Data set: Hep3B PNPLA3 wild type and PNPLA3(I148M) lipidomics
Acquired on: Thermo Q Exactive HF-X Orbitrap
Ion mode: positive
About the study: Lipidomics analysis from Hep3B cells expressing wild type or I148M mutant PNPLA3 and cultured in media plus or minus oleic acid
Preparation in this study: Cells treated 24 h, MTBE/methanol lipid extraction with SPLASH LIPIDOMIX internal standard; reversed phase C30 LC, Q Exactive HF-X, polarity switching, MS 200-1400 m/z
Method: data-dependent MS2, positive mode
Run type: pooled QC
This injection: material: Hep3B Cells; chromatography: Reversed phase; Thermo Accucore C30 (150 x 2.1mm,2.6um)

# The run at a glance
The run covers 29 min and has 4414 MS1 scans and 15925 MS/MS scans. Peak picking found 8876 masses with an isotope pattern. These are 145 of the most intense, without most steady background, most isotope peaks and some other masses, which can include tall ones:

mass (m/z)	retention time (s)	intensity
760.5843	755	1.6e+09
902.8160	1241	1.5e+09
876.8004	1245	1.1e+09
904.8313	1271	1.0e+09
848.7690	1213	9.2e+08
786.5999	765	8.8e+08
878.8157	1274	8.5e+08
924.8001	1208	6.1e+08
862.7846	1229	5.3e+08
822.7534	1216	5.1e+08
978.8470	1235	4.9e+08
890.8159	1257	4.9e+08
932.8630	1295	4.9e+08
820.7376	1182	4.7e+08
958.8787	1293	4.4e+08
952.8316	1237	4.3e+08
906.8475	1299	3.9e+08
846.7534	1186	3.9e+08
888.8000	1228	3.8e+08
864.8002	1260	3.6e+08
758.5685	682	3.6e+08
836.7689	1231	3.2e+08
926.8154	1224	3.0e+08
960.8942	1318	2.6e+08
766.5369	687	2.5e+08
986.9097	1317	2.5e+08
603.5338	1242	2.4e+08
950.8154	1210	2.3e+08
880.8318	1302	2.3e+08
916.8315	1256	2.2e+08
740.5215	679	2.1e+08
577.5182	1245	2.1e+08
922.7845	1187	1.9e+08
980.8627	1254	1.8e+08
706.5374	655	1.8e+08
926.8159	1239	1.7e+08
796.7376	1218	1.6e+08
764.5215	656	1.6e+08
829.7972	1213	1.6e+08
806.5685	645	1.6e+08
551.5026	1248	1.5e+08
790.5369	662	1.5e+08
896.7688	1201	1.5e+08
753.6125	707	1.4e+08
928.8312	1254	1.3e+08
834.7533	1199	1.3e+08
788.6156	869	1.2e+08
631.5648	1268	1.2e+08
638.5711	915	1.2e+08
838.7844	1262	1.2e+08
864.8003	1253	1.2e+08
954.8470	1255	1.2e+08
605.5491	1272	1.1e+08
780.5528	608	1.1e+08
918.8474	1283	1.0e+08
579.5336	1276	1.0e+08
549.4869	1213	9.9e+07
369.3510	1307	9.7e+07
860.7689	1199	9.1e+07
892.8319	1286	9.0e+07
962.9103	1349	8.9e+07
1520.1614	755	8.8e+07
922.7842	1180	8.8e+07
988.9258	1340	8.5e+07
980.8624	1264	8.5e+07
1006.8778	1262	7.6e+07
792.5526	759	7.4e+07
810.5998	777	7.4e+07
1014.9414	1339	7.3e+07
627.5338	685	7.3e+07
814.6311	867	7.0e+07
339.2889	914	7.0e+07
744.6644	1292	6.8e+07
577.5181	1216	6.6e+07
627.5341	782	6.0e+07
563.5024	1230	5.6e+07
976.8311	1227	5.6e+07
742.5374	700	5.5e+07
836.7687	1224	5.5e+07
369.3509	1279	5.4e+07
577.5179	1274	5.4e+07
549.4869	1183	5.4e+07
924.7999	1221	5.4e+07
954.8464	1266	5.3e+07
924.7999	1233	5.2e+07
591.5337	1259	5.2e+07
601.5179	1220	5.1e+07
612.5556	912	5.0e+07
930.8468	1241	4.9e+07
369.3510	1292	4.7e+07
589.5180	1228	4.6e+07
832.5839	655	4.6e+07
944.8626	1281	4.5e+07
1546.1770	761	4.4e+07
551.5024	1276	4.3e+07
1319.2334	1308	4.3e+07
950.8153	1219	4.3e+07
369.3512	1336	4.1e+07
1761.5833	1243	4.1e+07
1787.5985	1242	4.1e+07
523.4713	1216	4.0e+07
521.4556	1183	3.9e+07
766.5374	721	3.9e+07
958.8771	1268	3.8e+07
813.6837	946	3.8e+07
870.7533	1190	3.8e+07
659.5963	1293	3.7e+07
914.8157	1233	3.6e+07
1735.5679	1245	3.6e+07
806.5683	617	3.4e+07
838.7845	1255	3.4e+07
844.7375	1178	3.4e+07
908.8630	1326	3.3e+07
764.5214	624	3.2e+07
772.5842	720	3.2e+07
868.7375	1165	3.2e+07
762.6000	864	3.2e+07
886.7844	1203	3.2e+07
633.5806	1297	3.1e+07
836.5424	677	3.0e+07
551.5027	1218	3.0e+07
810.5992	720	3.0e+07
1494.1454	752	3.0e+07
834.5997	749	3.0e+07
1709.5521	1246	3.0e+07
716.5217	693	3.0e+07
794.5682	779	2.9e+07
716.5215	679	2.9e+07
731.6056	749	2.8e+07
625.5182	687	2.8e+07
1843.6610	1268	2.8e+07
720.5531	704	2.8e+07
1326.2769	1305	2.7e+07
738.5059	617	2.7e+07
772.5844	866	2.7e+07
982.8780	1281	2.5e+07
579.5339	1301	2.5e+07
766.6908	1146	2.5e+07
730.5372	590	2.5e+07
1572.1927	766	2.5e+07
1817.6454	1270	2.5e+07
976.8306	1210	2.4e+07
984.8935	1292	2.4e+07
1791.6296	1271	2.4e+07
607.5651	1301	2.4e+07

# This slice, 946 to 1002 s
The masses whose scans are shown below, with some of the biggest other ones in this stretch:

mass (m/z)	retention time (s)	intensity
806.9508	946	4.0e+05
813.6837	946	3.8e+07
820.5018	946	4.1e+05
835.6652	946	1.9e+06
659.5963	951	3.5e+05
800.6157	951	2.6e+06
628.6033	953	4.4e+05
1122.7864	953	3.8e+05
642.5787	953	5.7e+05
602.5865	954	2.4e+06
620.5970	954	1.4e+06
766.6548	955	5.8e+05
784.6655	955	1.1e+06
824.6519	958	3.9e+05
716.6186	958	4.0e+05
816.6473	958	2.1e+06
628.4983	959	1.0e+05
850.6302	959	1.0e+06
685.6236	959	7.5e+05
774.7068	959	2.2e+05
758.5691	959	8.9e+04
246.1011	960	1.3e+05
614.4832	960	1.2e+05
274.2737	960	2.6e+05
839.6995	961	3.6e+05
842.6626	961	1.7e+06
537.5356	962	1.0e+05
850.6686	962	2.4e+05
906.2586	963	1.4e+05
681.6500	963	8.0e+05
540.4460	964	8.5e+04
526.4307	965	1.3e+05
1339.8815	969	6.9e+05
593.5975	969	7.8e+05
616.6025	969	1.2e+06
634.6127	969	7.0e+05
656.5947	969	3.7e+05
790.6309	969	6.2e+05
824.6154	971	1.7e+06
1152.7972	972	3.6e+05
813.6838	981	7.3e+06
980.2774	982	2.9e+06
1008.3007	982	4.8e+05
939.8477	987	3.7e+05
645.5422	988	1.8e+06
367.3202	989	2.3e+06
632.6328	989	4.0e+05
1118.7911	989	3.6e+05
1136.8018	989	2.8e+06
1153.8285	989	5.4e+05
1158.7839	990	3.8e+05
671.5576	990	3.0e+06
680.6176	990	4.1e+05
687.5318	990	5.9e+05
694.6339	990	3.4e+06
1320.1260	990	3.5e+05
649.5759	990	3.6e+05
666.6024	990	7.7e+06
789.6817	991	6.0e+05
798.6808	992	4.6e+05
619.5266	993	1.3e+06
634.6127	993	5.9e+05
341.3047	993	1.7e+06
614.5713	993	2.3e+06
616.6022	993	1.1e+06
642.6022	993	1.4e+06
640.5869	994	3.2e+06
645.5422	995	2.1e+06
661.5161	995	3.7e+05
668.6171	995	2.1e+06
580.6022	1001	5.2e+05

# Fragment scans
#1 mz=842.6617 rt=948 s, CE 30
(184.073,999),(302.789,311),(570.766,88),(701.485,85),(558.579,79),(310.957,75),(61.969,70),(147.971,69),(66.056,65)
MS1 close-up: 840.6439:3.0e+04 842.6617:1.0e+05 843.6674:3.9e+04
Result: Level 3: PC 40:2 | C48H92NO8P | [M+H]+.

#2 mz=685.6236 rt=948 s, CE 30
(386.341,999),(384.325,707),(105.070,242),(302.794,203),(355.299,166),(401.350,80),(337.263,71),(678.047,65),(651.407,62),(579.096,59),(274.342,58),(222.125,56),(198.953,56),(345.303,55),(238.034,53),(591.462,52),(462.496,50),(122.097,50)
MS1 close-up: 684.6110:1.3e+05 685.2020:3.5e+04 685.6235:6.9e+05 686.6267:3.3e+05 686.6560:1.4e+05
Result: Formula candidates: C42H86O4P+ 0.09.

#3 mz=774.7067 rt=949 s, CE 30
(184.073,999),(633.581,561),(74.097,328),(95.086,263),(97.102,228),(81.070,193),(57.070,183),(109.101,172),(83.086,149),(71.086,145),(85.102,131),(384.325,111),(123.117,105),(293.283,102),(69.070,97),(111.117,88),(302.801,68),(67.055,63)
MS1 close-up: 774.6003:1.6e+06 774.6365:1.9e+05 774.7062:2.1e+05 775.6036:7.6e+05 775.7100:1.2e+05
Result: Unassigned. The spectrum may be mixed.

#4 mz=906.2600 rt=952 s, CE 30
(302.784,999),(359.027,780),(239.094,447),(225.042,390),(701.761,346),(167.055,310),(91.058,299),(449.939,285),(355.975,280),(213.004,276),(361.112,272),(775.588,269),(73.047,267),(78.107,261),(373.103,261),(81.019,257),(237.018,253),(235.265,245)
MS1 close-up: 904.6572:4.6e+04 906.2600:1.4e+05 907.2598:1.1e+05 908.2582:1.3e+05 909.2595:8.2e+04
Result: Likely siloxane background ion. A better scan would help confirm this.

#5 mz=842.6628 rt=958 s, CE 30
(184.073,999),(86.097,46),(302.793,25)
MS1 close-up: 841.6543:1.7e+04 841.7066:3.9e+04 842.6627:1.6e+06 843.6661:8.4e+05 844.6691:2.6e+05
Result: Assigned ions: 184.073 C5H15NO4P+, 86.097 C5H12N+. Ion C48H93NO8P+, likely [M+H]+ of C48H92NO8P; structure open.

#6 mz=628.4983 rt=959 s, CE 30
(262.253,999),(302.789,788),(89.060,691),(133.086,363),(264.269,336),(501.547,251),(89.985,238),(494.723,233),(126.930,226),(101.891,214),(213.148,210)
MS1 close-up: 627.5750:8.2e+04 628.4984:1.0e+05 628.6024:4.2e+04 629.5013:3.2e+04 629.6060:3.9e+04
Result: Ion formula probably C32H70NO10+.

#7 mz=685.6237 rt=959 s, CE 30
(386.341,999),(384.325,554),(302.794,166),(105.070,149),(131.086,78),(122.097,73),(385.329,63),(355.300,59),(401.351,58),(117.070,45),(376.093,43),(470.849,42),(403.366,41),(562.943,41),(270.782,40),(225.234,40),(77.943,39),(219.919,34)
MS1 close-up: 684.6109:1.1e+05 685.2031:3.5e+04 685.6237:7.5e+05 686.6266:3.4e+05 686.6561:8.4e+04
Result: Formula candidates: C42H86O4P+ 0.17.

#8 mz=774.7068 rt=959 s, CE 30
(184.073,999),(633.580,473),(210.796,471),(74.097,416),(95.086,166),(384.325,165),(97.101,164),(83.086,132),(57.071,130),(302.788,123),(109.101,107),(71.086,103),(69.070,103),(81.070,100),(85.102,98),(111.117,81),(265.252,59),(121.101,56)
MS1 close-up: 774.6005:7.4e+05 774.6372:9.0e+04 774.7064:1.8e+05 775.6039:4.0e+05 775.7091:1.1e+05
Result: No annotation. The spectrum may be mixed.

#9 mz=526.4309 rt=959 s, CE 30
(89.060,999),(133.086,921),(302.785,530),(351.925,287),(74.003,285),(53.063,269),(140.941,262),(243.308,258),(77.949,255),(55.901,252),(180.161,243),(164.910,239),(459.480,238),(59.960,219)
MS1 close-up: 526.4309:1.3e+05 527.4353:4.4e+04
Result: Unassigned.

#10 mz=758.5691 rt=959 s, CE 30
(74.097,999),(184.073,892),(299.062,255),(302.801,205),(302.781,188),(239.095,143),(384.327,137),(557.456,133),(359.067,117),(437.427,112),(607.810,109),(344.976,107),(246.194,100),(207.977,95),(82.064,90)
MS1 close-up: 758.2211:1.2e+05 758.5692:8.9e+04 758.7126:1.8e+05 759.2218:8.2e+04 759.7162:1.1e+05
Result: Lipid PC 34:2 (C42H80NO8P, [M+H]+); chains and positions are not fixed.

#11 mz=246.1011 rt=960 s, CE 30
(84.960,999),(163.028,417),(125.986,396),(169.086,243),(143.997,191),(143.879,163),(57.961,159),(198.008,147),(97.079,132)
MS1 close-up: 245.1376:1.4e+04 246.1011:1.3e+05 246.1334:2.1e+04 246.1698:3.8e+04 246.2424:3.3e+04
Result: Reads as calcium adduct ion (CaC9H20NO4+).

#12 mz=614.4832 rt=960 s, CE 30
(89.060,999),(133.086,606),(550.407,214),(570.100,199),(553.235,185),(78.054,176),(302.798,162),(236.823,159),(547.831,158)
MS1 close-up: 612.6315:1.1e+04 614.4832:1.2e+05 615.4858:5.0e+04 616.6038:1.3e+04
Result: Assigned product ions: 133.086 C6H13O3+, 89.060 C4H9O2+. Ion formula probably C31H68NO10+.
Structure candidates for C31H64O10 [M+NH4]+, most likely first:
- CCCCCCCCCCCCCOCCOCCOCCOCCOCCOCCOCCOCCOCCO: 16%
- not listed: 84%

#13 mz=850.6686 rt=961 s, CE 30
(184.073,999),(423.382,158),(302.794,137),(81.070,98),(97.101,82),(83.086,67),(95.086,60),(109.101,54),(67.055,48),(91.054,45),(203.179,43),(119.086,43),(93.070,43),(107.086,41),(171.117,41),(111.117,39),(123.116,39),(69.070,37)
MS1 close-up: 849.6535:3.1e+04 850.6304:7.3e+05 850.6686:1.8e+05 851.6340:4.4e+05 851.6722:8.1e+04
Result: Unassigned. The spectrum may be mixed.

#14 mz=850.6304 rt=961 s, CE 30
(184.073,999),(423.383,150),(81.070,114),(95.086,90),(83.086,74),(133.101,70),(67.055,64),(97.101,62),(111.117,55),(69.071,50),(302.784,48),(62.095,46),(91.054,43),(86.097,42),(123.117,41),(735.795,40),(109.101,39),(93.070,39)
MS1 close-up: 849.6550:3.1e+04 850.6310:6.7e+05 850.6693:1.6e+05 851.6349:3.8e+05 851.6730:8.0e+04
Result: Composition C49H89NO8P+; not identified further.

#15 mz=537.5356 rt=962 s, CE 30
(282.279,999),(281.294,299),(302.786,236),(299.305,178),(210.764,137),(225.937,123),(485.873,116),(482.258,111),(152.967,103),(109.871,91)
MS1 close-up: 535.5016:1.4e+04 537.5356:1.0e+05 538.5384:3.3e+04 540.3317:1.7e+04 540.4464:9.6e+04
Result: Ion formula probably C34H69N2O2+. A better scan would help confirm this.

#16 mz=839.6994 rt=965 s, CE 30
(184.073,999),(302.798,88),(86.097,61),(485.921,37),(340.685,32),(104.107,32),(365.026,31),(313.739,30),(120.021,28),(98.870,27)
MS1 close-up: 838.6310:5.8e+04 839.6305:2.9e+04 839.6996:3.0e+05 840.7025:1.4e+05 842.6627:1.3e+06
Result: SM 44:3;O2, C49H95N2O6P, [M+H]+; sphingomyelin by its class-specific fragments. Only the total of carbons and double bonds is known.

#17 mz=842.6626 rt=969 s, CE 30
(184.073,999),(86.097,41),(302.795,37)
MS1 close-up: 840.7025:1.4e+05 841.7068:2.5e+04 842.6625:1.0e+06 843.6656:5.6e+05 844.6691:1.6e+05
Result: Peaks explained: 184.073 C5H15NO4P+, 86.097 C5H12N+. phosphatidylcholine; PC 40:2; C48H92NO8P; [M+H]+.

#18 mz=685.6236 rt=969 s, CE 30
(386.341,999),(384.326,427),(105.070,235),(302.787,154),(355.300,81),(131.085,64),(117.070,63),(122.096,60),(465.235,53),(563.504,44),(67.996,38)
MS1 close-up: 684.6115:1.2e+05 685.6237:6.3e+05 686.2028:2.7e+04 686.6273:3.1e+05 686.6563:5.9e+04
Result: No annotation.

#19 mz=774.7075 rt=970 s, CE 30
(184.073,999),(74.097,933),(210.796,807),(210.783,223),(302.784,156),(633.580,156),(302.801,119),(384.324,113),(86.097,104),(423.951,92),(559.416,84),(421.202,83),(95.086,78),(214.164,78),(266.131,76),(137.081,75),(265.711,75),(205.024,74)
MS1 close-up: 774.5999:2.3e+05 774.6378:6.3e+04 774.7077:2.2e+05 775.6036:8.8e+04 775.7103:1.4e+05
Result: Unknown. The spectrum may be mixed.

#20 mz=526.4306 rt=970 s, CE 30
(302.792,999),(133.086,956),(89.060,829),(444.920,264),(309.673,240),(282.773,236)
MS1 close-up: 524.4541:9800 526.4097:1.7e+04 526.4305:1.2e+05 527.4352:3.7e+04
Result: No annotation.

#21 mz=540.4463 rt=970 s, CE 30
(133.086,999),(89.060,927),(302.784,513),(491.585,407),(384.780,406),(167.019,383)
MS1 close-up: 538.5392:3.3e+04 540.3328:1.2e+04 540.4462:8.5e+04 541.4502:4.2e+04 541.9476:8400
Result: Ion formula probably C28H62NO8+.
Structure candidates for C28H58O8 [M+NH4]+, most likely first:
- CCCCCCCCCCCCCCOCCOCCOCCOCCOCCOCCOCCO: 31%
- not listed: 69%

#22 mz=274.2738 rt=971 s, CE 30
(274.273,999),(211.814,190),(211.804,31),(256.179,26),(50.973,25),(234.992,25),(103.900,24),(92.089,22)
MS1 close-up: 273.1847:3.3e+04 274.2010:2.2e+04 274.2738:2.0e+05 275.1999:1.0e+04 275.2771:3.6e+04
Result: Ion formula probably C16H36NO2+.

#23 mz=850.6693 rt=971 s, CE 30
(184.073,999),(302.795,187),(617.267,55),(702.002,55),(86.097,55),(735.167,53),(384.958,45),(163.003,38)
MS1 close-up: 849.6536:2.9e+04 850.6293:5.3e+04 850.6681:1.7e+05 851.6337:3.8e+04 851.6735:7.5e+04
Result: Assigned product ions: 184.073 C5H15NO4P+, 86.097 C5H12N+. ether phosphatidylcholine; PC O-42:5; C50H92NO7P; [M+H]+.

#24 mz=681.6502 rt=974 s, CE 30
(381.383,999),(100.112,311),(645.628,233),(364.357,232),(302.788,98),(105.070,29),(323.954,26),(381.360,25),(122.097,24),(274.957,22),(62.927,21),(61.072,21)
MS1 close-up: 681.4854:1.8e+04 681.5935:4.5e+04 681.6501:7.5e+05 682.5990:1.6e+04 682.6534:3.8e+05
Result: Composition C42H85N2O4+; not identified further.

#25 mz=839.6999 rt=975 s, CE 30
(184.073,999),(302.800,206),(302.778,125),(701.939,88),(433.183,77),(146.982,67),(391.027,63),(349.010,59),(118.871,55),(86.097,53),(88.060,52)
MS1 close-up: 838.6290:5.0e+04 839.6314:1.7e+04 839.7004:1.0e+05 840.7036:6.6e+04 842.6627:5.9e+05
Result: Ion C49H96N2O6P+, likely [M+H]+ of C49H95N2O6P; structure open. A better scan would help confirm this.

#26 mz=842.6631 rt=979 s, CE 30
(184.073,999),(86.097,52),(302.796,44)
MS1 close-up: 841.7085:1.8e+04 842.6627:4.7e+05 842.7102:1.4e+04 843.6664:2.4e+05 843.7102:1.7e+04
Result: Level 3: PC 40:2 | C48H92NO8P | [M+H]+. Only the total of carbons and double bonds is known.

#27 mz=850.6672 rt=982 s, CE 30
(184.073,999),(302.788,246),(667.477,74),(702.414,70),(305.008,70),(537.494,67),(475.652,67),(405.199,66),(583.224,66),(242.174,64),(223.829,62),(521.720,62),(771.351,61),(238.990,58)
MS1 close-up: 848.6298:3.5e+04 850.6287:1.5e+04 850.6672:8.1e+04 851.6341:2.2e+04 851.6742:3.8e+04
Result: Level 3: PC O-42:5 | C50H92NO7P | [M+H]+.

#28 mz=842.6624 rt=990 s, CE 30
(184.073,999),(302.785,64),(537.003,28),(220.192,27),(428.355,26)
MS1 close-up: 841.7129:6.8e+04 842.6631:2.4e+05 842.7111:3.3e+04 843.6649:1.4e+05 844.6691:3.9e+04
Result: phosphatidylcholine; PC 40:2; C48H92NO8P; [M+H]+.

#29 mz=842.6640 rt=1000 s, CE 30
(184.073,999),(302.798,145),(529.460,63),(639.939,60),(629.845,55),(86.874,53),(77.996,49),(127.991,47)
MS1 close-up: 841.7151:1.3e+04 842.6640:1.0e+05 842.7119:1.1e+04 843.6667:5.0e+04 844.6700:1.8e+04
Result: PC 40:2, C48H92NO8P, [M+H]+; phosphatidylcholine by its class-specific fragments.

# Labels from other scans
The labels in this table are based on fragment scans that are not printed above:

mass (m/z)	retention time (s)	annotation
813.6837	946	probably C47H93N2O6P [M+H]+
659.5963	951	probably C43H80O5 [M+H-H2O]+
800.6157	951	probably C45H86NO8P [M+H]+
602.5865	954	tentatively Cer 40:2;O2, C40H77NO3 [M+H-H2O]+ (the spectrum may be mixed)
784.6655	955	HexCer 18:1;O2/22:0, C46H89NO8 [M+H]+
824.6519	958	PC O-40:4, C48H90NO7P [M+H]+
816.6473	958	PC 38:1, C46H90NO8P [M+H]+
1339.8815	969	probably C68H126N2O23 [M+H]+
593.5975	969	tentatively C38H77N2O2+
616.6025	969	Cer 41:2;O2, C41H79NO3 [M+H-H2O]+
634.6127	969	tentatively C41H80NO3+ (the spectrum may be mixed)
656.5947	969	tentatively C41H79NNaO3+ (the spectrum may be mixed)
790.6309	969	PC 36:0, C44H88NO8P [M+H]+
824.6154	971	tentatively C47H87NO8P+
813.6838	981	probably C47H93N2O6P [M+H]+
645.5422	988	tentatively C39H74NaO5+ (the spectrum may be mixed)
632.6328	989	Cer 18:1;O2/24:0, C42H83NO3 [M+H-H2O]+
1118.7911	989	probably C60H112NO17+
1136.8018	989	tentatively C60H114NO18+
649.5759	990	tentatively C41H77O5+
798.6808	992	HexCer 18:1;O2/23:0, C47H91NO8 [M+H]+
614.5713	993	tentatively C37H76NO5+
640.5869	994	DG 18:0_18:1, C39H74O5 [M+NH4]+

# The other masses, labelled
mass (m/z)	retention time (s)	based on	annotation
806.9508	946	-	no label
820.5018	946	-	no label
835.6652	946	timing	probably [M+Na]+ of the molecule that gives 813.6837 (C47H93N2O6P)
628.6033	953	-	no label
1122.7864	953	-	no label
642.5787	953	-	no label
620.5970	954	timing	probably [M+H]+ of the molecule that gives 602.5865 (tentatively Cer 40:2;O2)
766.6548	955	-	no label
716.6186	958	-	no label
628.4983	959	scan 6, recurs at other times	tentatively C32H70NO10+ (perhaps background, or a peak's tail)
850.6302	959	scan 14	C49H89NO8P+
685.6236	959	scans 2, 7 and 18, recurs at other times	no label (perhaps background, or a peak's tail)
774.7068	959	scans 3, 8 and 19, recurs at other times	no label (perhaps background, or a peak's tail)
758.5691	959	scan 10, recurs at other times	PC 34:2, C42H80NO8P [M+H]+ (perhaps background, or a peak's tail)
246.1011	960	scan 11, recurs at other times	probably a calcium adduct ion (perhaps background, or a peak's tail)
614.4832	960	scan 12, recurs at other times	tentatively C31H68NO10+ (perhaps background, or a peak's tail)
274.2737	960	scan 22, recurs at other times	tentatively C16H36NO2+ (perhaps background, or a peak's tail)
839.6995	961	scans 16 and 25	SM 44:3;O2, C49H95N2O6P [M+H]+
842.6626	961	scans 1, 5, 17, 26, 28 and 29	PC 40:2, C48H92NO8P [M+H]+
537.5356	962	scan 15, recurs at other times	tentatively C34H69N2O2+ (perhaps background, or a peak's tail)
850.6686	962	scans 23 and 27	PC O-42:5, C50H92NO7P [M+H]+
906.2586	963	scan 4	probably a siloxane background ion
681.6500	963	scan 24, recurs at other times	probably C42H85N2O4+ (perhaps background, or a peak's tail)
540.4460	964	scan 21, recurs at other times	tentatively C28H62NO8+ (perhaps background, or a peak's tail)
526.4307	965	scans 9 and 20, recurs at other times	no label (perhaps background, or a peak's tail)
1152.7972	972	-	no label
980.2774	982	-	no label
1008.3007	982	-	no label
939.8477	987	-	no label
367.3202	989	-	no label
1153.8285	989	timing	probably [M+NH4]+ of the molecule that gives 1136.8018 (tentatively C60H113NO18)
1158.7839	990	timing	probably [M+Na]+ of the molecule that gives 1136.8018 (tentatively C60H113NO18)
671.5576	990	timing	probably [M+Na]+ of the molecule that gives 649.5759 (tentatively C41H76O5)
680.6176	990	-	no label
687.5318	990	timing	probably [M+K]+ of the molecule that gives 649.5759 (tentatively C41H76O5)
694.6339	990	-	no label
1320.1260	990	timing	probably [2M+Na]+ of the molecule that gives 649.5759 (tentatively C41H76O5)
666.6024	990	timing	probably [M+NH4]+ of the molecule that gives 649.5759 (tentatively C41H76O5)
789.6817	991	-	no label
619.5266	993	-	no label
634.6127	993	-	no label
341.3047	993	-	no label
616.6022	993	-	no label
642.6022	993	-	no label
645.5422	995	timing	probably [M+Na]+ of the molecule that gives 640.5869 (DG 18:0_18:1)
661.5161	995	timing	probably [M+K]+ of the molecule that gives 640.5869 (DG 18:0_18:1)
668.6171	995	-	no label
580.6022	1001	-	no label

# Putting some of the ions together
- At 946 s, 2 masses probably come from one molecule, C47H93N2O6P: 813.6837 [M+H]+ and 835.6652 [M+Na]+.
- At 954 s, 2 masses probably come from one molecule, tentatively Cer 40:2;O2 (C40H77NO3): 602.5865 [M+H-H2O]+ and 620.5970 [M+H]+.
- At 989 s, 3 masses probably come from one molecule, C60H113NO18: 1136.8018 [M+H]+, 1158.7839 [M+Na]+ and 1153.8285 [M+NH4]+.
- At 990 s, 5 masses probably come from one molecule, C41H76O5: 649.5759 [M+H]+, 671.5576 [M+Na]+, 666.6024 [M+NH4]+, 687.5318 [M+K]+ and 1320.1260 [2M+Na]+.
- At 994 s, 3 masses probably come from one molecule, DG 18:0_18:1 (C39H74O5): 640.5869 [M+NH4]+, 645.5422 [M+Na]+ and 661.5161 [M+K]+.